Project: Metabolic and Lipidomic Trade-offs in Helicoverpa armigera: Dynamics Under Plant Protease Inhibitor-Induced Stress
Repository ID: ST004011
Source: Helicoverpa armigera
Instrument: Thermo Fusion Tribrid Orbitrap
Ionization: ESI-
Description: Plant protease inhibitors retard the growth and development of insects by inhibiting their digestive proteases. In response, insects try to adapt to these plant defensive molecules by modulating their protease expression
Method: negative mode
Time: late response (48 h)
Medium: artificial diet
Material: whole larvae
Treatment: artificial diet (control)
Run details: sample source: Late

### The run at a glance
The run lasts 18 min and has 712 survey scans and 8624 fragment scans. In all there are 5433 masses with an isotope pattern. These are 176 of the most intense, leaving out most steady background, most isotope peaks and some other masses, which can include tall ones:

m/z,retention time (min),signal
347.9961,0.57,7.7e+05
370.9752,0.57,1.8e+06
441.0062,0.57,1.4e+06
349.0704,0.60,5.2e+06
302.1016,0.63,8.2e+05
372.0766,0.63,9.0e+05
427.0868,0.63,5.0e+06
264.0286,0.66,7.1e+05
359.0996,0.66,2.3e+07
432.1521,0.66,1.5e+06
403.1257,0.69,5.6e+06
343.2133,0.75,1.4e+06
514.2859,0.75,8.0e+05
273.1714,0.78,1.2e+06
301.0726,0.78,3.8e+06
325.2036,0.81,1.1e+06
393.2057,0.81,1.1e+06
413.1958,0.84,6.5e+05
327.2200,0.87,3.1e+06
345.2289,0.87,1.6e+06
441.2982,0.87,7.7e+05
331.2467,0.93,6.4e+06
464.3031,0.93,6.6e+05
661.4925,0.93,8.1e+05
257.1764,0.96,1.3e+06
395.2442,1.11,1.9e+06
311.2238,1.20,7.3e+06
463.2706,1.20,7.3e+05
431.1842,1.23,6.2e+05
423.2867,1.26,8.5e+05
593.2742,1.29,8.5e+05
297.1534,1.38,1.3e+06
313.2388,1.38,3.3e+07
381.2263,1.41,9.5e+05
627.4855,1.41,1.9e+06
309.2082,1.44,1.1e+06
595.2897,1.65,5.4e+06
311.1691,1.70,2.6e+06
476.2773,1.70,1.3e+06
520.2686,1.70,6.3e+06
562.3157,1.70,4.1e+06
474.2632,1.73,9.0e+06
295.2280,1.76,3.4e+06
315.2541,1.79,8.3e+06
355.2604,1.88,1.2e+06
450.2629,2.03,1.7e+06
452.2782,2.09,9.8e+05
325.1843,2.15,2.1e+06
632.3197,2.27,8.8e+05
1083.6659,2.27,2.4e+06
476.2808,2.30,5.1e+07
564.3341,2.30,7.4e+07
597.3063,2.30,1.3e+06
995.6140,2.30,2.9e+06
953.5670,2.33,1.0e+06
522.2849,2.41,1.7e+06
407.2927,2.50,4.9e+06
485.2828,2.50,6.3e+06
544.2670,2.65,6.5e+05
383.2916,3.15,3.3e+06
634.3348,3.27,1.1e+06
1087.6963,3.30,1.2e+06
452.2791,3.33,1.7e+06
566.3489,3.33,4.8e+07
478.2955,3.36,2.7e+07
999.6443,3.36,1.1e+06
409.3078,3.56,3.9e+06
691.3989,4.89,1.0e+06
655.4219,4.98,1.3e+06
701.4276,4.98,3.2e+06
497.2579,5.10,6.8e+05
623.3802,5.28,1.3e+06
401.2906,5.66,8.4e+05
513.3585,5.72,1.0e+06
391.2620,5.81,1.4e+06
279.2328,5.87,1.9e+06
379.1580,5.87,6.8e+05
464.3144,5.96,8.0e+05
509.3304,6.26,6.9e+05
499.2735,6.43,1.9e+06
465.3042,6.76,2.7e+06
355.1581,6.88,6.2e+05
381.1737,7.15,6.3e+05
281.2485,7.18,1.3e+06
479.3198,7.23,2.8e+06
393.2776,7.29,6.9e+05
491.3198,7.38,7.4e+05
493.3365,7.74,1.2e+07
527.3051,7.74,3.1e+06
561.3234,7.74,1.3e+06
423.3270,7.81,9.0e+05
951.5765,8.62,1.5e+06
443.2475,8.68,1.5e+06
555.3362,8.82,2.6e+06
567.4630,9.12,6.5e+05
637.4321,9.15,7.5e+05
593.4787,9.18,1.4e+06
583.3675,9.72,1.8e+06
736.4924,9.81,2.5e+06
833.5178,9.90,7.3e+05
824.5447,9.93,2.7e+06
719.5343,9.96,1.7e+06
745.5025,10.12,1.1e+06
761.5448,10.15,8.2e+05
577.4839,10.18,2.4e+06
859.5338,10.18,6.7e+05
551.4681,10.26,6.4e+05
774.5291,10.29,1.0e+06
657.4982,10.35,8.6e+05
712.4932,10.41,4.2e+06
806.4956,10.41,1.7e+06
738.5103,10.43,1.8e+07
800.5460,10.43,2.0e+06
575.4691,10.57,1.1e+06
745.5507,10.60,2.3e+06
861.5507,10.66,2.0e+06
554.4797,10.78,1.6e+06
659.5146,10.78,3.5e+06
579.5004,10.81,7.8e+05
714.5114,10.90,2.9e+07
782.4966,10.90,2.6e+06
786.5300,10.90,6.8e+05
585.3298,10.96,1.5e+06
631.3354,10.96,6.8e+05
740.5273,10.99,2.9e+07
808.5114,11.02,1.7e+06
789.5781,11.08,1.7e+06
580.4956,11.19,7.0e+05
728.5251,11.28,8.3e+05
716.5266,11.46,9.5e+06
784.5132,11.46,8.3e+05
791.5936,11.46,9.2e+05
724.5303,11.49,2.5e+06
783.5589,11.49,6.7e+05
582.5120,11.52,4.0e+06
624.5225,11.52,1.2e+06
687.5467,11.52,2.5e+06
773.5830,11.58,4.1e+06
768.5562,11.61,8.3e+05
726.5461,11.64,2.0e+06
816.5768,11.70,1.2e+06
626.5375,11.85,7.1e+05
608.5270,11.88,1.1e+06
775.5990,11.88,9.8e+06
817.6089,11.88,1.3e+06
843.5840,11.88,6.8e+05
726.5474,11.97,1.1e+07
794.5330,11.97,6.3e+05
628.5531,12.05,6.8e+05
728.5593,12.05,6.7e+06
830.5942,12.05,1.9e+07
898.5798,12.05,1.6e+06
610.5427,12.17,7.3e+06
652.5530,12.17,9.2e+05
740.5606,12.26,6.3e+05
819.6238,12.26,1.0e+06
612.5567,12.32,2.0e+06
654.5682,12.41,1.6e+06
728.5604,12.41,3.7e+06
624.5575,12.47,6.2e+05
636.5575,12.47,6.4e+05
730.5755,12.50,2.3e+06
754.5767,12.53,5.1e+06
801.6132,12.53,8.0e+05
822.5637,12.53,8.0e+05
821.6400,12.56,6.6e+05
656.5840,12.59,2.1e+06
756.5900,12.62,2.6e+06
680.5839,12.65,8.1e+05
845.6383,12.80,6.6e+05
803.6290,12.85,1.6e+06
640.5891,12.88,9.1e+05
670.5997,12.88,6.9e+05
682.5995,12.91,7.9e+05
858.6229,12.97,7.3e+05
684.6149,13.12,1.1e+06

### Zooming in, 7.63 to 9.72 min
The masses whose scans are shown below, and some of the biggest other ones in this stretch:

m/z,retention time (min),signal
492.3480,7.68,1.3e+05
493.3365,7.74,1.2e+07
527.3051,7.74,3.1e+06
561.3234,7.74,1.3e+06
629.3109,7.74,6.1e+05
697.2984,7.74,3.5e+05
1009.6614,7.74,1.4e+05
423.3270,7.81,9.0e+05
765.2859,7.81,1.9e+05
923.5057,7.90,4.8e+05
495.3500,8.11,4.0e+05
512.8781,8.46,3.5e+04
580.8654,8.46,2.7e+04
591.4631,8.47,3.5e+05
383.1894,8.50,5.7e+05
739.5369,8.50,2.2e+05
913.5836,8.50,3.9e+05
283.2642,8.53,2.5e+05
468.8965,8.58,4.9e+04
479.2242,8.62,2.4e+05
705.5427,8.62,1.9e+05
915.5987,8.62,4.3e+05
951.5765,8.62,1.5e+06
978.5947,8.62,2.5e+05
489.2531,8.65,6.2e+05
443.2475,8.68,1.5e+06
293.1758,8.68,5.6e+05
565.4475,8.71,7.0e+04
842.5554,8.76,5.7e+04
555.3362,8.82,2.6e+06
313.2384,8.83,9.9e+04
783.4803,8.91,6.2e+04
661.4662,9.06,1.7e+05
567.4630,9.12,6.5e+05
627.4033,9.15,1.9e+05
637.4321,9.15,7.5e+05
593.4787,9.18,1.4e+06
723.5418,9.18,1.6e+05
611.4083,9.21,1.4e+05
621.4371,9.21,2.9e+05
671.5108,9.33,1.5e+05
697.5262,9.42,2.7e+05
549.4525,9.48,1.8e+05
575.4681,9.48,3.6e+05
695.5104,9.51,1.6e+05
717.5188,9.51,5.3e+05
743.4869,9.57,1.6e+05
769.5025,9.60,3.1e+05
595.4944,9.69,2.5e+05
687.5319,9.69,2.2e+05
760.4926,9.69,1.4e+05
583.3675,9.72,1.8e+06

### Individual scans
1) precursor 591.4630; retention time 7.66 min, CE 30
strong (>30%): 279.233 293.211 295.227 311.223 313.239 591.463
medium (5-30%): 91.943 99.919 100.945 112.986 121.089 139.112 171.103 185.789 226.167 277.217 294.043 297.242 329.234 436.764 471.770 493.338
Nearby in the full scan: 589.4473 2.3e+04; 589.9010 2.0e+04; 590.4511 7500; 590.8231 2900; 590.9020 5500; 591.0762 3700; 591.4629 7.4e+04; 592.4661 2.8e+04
Composition C36H63O6-; not identified further. Class: Fatty Acyls.
Peaks:
- 139.112 C9H15O-
- 171.103 C9H15O3-
- 277.217 C18H29O2-
- 279.233 C18H31O2-
- 293.211 C18H29O3-
- 295.227 C18H31O3-
- 297.242 C18H33O3-
- 311.223 C18H31O4-
- 313.239 C18H33O4-
- 329.234 C18H33O5-
- 591.463 C36H63O6- (precursor)

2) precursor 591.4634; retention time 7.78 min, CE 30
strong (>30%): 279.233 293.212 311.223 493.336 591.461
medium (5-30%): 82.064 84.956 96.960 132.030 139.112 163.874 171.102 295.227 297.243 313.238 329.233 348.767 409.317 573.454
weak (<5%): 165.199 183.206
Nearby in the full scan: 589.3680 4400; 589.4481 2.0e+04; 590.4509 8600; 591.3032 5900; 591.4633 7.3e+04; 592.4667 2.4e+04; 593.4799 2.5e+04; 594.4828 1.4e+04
Composition C36H63O6-; not identified further. Class: Fatty Acyls.
Peaks:
- 139.112 C9H15O-
- 171.102 C9H15O3-
- 279.233 C18H31O2-
- 293.212 C18H29O3-
- 295.227 C18H31O3-
- 297.243 C18H33O3-
- 311.223 C18H31O4-
- 313.238 C18H33O4-
- 329.233 C18H33O5-
- 573.454 C36H61O5- (H2O lost)
- 591.461 C36H63O6- (precursor)

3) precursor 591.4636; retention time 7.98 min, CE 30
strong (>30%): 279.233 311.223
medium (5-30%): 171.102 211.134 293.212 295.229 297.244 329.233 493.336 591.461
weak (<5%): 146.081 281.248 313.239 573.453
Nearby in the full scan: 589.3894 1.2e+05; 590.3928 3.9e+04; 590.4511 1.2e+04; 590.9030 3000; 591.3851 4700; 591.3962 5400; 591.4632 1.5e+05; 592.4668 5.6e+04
Composition C36H63O6-; not identified further. Class: Fatty Acyls.
Peaks:
- 171.102 C9H15O3-
- 211.134 C12H19O3-
- 279.233 C18H31O2-
- 293.212 C18H29O3-
- 295.229 C18H31O3-
- 297.244 C18H33O3-
- 311.223 C18H31O4-
- 313.239 C18H33O4-
- 329.233 C18H33O5-
- 573.453 C36H61O5- (H2O lost)
- 591.461 C36H63O6- (precursor)

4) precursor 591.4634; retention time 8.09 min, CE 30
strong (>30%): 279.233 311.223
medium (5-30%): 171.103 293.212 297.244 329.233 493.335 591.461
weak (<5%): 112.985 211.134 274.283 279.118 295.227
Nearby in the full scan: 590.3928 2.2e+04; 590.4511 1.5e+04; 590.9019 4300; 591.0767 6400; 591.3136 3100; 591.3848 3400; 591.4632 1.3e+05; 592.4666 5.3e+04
Composition C36H63O6-; not identified further. Class: Fatty Acyls.
Peaks:
- 171.103 C9H15O3-
- 211.134 C12H19O3-
- 279.233 C18H31O2-
- 293.212 C18H29O3-
- 297.244 C18H33O3-
- 311.223 C18H31O4-
- 329.233 C18H33O5-
- 591.461 C36H63O6- (precursor)

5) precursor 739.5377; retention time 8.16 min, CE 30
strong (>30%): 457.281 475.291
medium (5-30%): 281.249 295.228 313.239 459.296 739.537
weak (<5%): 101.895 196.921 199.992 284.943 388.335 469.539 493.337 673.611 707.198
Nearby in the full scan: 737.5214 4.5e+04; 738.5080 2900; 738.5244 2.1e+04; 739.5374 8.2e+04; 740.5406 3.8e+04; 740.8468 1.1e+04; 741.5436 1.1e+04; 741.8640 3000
Likely formula C42H76O10 ([M-H]-, ion C42H75O10-).
Peaks:
- 281.249 C18H33O2-
- 295.228 C18H31O3-
- 313.239 C18H33O4-
- 457.281 C24H41O8-
- 459.296 C24H43O8-
- 475.291 C24H43O9-
- 493.337 C25H49O9-
- 739.537 C42H75O10- (precursor)

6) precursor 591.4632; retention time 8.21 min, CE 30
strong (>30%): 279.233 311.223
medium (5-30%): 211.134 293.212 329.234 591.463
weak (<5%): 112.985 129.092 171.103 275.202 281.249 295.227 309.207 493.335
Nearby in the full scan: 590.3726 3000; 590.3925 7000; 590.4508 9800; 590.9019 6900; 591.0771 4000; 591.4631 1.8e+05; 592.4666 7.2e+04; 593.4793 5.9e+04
Composition C36H63O6-; not identified further. Class: Fatty Acyls.
Peaks:
- 129.092 C7H13O2-
- 171.103 C9H15O3-
- 211.134 C12H19O3-
- 279.233 C18H31O2-
- 281.249 C18H33O2-
- 293.212 C18H29O3-
- 309.207 C18H29O4-
- 311.223 C18H31O4-
- 329.234 C18H33O5-
- 591.463 C36H63O6- (precursor)

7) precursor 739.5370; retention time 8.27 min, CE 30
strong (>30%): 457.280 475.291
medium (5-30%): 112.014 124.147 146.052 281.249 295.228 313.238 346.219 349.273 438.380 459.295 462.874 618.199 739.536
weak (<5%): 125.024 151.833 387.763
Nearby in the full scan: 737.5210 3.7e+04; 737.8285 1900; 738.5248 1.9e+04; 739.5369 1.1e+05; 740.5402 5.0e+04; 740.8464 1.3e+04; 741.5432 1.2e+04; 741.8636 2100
Likely formula C42H76O10 ([M-H]-, ion C42H75O10-).
Peaks:
- 125.024 C6H5O3-
- 281.249 C18H33O2-
- 295.228 C18H31O3-
- 313.238 C18H33O4-
- 349.273 C22H37O3-
- 457.280 C24H41O8-
- 459.295 C24H43O8-
- 475.291 C24H43O9-
- 739.536 C42H75O10- (precursor)

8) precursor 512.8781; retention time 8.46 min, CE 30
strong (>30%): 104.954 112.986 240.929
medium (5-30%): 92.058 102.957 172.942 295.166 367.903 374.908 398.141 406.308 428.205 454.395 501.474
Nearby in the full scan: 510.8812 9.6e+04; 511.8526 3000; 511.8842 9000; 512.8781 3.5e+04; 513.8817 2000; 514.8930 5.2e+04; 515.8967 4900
Reads as inorganic or metal-containing ion.

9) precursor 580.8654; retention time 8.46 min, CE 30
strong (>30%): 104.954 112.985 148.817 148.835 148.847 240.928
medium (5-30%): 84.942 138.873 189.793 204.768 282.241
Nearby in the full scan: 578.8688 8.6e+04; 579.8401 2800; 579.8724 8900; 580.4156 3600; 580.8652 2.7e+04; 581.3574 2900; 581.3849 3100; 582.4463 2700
Reads as inorganic or metal-containing ion.

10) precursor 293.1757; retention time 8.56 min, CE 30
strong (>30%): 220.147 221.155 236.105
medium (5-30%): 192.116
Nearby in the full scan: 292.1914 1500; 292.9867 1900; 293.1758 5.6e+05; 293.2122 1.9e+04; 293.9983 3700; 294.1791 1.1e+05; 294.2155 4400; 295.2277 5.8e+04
Candidate ion formulas, none certain: C17H25O4- 0.90. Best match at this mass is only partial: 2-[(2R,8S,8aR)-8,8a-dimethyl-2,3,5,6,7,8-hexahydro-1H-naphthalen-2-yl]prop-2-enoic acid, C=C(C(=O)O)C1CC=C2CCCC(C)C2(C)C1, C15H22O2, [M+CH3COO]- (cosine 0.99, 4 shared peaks).

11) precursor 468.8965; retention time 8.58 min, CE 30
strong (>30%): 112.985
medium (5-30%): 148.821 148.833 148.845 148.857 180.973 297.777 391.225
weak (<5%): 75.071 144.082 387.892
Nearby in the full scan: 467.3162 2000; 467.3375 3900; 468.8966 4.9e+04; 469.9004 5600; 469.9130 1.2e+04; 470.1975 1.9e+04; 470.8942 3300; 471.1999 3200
Reads as inorganic or metal-containing ion.

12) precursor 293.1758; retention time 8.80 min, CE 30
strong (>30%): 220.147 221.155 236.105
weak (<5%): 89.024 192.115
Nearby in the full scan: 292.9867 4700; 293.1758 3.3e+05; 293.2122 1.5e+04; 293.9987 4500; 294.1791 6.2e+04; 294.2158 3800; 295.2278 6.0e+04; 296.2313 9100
Level 4: C17H25O4-.
Peaks:
- 220.147 C14H20O2-•
- 221.155 C14H21O2- (C3H4O2 lost)
- 236.105 C13H16O4-•

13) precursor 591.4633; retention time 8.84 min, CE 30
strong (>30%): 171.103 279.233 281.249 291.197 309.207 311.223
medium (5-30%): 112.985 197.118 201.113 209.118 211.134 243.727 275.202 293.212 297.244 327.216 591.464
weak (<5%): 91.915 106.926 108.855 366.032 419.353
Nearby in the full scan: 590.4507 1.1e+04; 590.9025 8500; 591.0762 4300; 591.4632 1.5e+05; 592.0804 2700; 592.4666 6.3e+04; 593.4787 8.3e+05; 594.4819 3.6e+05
Composition C36H63O6-; not identified further. Class: Fatty Acyls.
Peaks:
- 171.103 C9H15O3-
- 197.118 C11H17O3-
- 201.113 C10H17O4-
- 209.118 C12H17O3-
- 211.134 C12H19O3-
- 275.202 C18H27O2-
- 279.233 C18H31O2-
- 281.249 C18H33O2-
- 291.197 C18H27O3-
- 293.212 C18H29O3-
- 297.244 C18H33O3-
- 309.207 C18H29O4-
- 311.223 C18H31O4-
- 327.216 C18H31O5-
- 419.353 C27H47O3-
- 591.464 C36H63O6- (precursor)

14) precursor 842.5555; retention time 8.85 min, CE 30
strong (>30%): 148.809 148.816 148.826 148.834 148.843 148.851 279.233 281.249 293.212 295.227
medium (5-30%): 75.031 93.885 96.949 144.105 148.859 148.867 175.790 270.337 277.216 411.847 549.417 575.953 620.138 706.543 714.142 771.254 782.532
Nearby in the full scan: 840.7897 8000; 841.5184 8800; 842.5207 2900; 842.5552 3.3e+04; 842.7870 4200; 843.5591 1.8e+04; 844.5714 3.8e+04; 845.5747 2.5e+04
Composition C45H81NO11P-; not identified further. This scan alone may not settle the call. Some main peaks are unassigned, so the spectrum may be mixed.

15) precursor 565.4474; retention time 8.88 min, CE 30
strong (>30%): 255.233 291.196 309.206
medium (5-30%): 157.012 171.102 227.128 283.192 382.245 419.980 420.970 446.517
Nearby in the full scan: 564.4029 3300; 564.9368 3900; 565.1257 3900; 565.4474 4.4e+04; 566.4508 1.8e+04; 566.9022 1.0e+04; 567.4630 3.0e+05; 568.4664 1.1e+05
Best ion formula, uncertain: C34H61O6-. Class: Fatty Acyls.
Peaks:
- 171.102 C9H15O3-
- 227.128 C12H19O4-
- 255.233 C16H31O2-
- 283.192 C16H27O4-
- 291.196 C18H27O3-
- 309.206 C18H29O4-

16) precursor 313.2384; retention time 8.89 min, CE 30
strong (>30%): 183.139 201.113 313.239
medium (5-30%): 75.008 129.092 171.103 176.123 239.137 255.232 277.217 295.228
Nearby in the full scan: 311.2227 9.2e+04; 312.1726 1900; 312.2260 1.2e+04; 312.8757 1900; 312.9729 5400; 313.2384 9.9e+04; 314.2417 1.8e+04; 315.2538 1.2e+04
Composition C18H33O4-; not identified further. Class: Fatty Acyls.
Peaks:
- 75.008 C2H3O3-
- 129.092 C7H13O2-
- 171.103 C9H15O3-
- 183.139 C11H19O2-
- 201.113 C10H17O4-
- 255.232 C16H31O2- (C2H2O2 lost)
- 277.217 C18H29O2- (2 H2O lost)
- 295.228 C18H31O3- (H2O lost)
- 313.239 C18H33O4- (precursor)

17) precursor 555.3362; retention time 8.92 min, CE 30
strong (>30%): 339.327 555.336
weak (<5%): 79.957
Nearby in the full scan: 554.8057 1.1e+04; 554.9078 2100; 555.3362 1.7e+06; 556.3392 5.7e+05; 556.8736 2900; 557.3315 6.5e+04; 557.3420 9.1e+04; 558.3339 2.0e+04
Likely formula C30H52O7S ([M-H]-, ion C30H51O7S-).
Peaks:
- 339.327 C22H43O2-
- 555.336 C30H51O7S- (precursor)

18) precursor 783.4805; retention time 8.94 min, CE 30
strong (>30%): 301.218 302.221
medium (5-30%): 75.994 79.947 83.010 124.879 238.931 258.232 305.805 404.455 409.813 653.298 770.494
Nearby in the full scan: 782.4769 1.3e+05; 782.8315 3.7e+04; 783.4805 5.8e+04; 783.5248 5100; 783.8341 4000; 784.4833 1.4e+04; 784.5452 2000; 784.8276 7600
Best ion formula, uncertain: C45H69NO8P-. What was isolated is the M+1 isotope of that ion.

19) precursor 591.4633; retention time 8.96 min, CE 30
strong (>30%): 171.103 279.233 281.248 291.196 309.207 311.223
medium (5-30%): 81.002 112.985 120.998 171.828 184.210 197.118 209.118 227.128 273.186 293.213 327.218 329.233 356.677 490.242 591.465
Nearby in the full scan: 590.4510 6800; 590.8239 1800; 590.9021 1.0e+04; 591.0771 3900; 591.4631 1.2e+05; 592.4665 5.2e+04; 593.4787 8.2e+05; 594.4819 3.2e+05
Composition C36H63O6-; not identified further. Class: Fatty Acyls.
Peaks:
- 171.103 C9H15O3-
- 197.118 C11H17O3-
- 209.118 C12H17O3-
- 227.128 C12H19O4-
- 273.186 C18H25O2-
- 279.233 C18H31O2-
- 281.248 C18H33O2-
- 291.196 C18H27O3-
- 293.213 C18H29O3-
- 309.207 C18H29O4-
- 311.223 C18H31O4-
- 327.218 C18H31O5-
- 329.233 C18H33O5-
- 591.465 C36H63O6- (precursor)

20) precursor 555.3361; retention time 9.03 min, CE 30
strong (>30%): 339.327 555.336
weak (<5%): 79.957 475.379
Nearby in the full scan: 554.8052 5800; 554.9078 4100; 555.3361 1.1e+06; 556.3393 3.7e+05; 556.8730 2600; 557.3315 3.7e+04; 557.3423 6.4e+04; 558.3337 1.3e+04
Likely formula C30H52O7S ([M-H]-, ion C30H51O7S-).
Peaks:
- 339.327 C22H43O2-
- 555.336 C30H51O7S- (precursor)

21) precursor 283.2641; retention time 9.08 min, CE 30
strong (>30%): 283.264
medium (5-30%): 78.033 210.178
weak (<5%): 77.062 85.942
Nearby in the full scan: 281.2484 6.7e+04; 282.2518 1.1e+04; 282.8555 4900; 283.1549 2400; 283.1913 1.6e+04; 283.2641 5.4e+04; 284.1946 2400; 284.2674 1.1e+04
Best ion formula, uncertain: C18H35O2-.

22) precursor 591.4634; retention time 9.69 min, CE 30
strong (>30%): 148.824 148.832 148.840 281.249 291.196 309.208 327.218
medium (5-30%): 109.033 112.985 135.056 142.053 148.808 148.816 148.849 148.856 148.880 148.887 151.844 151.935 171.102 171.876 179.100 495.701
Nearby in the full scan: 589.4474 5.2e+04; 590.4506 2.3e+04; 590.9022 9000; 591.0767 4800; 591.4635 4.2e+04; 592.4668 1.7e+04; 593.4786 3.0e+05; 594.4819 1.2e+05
Composition C36H63O6-; not identified further. Some main peaks are unassigned, so the spectrum may be mixed.

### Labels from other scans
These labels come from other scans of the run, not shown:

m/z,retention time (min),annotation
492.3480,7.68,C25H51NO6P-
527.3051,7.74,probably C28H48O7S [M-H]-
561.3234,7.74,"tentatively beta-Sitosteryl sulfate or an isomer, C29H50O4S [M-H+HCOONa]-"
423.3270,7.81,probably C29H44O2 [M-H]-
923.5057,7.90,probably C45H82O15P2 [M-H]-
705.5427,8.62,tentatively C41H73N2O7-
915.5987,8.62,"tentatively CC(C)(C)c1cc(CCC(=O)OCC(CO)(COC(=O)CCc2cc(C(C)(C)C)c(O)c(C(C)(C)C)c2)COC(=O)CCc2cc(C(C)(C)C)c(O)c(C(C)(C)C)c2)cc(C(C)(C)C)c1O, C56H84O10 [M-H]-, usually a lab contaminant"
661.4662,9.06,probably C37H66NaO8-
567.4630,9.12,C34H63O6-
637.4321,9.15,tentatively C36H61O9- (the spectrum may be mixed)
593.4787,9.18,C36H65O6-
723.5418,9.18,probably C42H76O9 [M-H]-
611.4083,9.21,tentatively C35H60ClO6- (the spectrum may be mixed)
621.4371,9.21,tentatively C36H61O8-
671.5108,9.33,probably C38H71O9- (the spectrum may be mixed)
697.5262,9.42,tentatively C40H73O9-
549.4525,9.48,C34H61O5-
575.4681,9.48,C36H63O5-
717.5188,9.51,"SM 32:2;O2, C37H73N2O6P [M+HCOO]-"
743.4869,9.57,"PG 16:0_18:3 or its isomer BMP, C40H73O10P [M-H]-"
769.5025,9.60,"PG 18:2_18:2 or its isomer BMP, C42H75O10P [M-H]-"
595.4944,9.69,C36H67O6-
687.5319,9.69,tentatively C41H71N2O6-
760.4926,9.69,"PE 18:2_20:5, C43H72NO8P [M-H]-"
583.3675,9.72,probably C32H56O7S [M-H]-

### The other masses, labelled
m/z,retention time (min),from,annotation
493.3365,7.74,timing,probably [M-H]- of the molecule that gives 561.3234 (tentatively beta-Sitosteryl sulfate or an isomer)
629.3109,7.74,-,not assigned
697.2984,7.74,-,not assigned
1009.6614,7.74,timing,probably [2M+Na-2H]- of the molecule that gives 561.3234 (tentatively beta-Sitosteryl sulfate or an isomer)
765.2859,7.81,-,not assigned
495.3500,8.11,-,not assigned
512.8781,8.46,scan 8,probably an inorganic or metal-containing ion
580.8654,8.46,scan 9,probably an inorganic or metal-containing ion
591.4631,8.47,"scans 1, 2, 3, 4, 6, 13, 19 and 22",C36H63O6-
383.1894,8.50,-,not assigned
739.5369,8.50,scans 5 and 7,probably C42H76O10 [M-H]-
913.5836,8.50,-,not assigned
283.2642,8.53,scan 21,tentatively C18H35O2-
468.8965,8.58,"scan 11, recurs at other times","probably an inorganic or metal-containing ion (perhaps background, or a peak's tail)"
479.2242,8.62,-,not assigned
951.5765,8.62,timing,"probably [M+Cl]- of the molecule that gives 915.5987 (C56H84O10), usually a lab contaminant"
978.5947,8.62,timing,"probably [M+NO3]- of the molecule that gives 915.5987 (C56H84O10), usually a lab contaminant"
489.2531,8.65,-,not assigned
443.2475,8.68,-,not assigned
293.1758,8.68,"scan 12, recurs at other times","C17H25O4- (perhaps background, or a peak's tail)"
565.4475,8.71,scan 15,tentatively C34H61O6-
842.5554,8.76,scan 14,probably C45H81NO11P- (the spectrum may be mixed)
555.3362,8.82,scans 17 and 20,probably C30H52O7S [M-H]-
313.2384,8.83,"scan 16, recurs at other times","C18H33O4- (perhaps background, or a peak's tail)"
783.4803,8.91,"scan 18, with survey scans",probably an isotope peak of 782.4768
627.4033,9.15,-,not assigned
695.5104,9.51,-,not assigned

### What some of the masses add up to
- At 7.74 min, 3 masses probably come from one molecule, tentatively beta-Sitosteryl sulfate or an isomer (C29H50O4S): 561.3234 [M-H+HCOONa]-, 493.3365 [M-H]- and 1009.6614 [2M+Na-2H]-.
- At 8.62 min, 3 masses probably come from one molecule, tentatively CC(C)(C)c1cc(CCC(=O)OCC(CO)(COC(=O)CCc2cc(C(C)(C)C)c(O)c(C(C)(C)C)c2)COC(=O)CCc2cc(C(C)(C)C)c(O)c(C(C)(C)C)c2)cc(C(C)(C)C)c1O (C56H84O10), usually a lab contaminant: 915.5987 [M-H]-, 951.5765 [M+Cl]- and 978.5947 [M+NO3]-.